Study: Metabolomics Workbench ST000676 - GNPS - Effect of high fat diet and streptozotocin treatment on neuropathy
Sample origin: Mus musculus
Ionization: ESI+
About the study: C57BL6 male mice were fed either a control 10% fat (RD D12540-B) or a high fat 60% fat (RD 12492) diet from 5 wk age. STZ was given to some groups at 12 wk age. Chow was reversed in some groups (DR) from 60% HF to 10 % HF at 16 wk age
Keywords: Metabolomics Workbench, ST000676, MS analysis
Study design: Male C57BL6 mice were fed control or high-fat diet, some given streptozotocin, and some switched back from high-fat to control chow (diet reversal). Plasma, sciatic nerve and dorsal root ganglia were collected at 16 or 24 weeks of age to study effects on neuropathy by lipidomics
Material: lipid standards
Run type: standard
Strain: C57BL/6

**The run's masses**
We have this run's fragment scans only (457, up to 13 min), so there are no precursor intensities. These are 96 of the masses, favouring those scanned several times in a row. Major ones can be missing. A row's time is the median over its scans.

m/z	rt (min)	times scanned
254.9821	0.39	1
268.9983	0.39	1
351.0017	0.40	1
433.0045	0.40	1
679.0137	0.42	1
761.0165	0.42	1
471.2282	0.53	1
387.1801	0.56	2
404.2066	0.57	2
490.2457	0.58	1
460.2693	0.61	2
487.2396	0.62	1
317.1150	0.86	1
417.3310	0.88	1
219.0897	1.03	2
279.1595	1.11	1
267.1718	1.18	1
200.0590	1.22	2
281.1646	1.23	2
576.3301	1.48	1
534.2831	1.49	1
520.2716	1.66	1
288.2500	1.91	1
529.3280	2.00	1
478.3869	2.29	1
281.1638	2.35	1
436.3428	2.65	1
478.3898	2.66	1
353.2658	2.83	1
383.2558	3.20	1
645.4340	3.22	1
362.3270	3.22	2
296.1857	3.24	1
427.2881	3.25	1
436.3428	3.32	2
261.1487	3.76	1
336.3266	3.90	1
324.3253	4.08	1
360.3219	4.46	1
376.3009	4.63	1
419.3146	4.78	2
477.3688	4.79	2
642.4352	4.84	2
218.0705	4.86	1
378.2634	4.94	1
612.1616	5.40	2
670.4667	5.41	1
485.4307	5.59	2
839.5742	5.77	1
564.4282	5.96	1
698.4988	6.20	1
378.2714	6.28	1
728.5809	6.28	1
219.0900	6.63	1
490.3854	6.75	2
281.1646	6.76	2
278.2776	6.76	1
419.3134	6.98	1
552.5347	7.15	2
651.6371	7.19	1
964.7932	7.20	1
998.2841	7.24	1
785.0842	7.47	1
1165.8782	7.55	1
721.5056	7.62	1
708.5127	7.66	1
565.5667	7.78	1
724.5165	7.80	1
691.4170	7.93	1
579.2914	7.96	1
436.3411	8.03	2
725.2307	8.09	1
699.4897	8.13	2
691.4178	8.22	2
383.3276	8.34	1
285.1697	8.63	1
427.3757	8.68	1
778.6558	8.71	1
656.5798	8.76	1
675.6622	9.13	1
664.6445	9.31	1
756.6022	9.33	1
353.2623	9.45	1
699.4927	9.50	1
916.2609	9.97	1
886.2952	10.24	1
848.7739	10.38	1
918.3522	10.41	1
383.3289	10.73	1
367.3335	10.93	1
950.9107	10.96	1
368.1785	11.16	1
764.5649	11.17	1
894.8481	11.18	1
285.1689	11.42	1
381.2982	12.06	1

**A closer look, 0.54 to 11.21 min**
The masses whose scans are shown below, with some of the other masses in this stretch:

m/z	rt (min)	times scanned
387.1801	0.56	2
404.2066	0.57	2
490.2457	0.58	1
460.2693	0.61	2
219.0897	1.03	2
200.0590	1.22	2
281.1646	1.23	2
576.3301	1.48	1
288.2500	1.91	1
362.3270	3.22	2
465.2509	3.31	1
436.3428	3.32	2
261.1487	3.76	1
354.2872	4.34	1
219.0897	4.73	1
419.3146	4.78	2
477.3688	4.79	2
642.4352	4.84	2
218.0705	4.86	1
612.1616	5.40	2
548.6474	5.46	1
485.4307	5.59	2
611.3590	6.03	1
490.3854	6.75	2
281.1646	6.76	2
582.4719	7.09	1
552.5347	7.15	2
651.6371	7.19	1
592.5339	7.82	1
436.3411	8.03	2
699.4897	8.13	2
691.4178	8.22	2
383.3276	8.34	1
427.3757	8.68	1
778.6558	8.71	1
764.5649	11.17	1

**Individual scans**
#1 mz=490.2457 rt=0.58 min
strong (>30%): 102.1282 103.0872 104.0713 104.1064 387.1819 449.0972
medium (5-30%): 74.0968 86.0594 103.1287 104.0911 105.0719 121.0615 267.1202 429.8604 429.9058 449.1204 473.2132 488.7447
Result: Small ions: 104.1064 C5H14NO+, 104.0713 C4H10NO2+, 103.0872 C4H11N2O+, 102.1282 C6H16N+, 86.0594 C4H8NO+, 74.0968 C4H12N+. Often a marker: 104.1064 (choline); isomers are possible.

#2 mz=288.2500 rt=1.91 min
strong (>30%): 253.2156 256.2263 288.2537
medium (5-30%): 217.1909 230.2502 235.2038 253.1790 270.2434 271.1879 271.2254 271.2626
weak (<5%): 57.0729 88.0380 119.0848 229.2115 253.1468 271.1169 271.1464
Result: Ion C16H34NO3+, likely [M+H]+ of C16H33NO3; structure open. Estimated probability 0.80.
Assigned peaks:
  288.2537 = precursor
  271.2254 = C16H31O3+ loss of NH3
  270.2434 = C16H32NO2+ loss of H2O
  256.2263 = C15H30NO2+ loss of CH4O
  253.2156 = C16H29O2+ loss of H2O + NH3
  235.2038 = C16H27O+ loss of 2 H2O + NH3

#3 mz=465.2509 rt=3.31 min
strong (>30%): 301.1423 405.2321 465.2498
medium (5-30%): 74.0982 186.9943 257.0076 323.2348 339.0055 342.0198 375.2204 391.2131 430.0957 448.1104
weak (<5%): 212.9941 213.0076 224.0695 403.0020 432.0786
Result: Mass differences fit C2H4O2 to 405.2321.

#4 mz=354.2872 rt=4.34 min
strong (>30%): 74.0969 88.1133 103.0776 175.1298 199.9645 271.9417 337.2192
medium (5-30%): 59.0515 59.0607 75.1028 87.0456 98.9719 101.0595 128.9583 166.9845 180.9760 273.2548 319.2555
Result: Small ions: 88.1133 C5H14N+, 74.0969 C4H12N+, 59.0607 C2H7N2+.

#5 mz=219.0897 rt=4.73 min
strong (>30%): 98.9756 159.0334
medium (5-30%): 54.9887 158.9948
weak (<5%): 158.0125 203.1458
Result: Likely metal adduct ion. Estimated probability 0.71.

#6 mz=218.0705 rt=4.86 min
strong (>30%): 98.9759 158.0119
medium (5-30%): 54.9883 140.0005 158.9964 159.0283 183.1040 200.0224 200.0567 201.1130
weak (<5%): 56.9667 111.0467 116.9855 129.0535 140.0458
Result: Probably not a sample metabolite as such: calcium adduct ion, CaC7H16NO4+. Estimated probability 0.62.

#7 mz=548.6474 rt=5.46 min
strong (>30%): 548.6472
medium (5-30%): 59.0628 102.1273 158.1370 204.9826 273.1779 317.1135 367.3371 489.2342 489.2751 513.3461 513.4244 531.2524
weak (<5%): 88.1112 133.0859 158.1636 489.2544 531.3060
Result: Small ions: 102.1273 C6H16N+, 88.1112 C5H14N+.

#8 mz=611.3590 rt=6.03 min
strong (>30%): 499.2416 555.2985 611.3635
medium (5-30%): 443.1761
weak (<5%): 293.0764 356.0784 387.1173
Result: Tentative composition C40H52O3P+. Estimated probability 0.66.
Assigned peaks:
  611.3635 = precursor
  555.2985 = C36H44O3P+ loss of C4H8
  499.2416 = C32H36O3P+ loss of C8H16
  443.1761 = C28H28O3P+ loss of C12H24
Structure candidates for C40H51O3P [M+H]+, most likely first:
  CC(C)(C)c1ccc(OP(Oc2ccc(-c3ccccc3)cc2)Oc2ccc(C(C)(C)C)cc2C(C)(C)C)c(C(C)(C)C)c1 (in silico) 0.10
  none of these 0.90

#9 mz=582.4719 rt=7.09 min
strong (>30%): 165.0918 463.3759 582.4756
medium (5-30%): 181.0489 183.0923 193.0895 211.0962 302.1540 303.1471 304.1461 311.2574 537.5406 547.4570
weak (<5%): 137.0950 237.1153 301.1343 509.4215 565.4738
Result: Tentative formulas, best first: C34H64NO6+ 0.66. Under C34H64NO6+: fragments: 509.4215 C31H57O5+, 463.3759 C29H51O4+, 311.2574 C19H35O3+, 211.0962 C11H15O4+, 181.0489 C9H9O4+, 165.0918 C10H13O2+.

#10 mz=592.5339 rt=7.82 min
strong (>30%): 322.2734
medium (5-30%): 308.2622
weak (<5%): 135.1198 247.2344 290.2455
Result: Tentative formulas, best first: C37H70NO4+ 0.12.

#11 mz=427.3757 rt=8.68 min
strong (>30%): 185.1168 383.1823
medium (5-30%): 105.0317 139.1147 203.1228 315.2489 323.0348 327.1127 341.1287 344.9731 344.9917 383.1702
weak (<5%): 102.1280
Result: Ion formula C26H51O4+; adduct and structure open. A better scan would help confirm this.

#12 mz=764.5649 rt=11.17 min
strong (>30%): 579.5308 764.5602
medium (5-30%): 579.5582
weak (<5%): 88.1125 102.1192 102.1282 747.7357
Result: Small ions: 102.1282 C6H16N+, 88.1125 C5H14N+.

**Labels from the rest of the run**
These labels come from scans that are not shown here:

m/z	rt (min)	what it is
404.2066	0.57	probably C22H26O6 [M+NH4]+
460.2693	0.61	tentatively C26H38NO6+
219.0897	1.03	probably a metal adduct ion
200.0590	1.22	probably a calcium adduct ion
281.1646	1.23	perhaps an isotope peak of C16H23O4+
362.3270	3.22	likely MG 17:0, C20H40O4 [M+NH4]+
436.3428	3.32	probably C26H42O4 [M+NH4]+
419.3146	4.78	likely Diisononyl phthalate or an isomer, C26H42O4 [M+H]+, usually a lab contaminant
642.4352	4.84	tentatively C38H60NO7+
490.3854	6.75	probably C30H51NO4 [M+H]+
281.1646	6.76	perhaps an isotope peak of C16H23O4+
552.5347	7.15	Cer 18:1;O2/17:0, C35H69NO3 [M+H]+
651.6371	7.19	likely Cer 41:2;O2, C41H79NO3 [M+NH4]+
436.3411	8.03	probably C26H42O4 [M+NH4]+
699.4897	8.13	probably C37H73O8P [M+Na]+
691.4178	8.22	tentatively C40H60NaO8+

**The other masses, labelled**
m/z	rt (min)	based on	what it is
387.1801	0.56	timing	probably [M+H]+ of the molecule that gives 404.2066 (C22H26O6)
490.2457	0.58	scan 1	unassigned
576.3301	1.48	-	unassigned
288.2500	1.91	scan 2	probably C16H33NO3 [M+H]+
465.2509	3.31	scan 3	unassigned
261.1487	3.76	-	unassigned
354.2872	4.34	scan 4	unassigned
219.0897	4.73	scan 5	probably a metal adduct ion
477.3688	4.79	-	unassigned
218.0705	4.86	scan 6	probably a calcium adduct ion
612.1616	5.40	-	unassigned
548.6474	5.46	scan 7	unassigned
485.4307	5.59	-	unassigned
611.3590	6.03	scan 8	tentatively C40H52O3P+
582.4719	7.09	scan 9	unassigned
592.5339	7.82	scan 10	unassigned
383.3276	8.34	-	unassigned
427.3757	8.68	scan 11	probably C26H51O4+
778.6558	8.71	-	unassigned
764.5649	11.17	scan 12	unassigned

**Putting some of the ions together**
- At 0.57 min, 2 masses probably come from one molecule, C22H26O6: 404.2066 [M+NH4]+ and 387.1801 [M+H]+.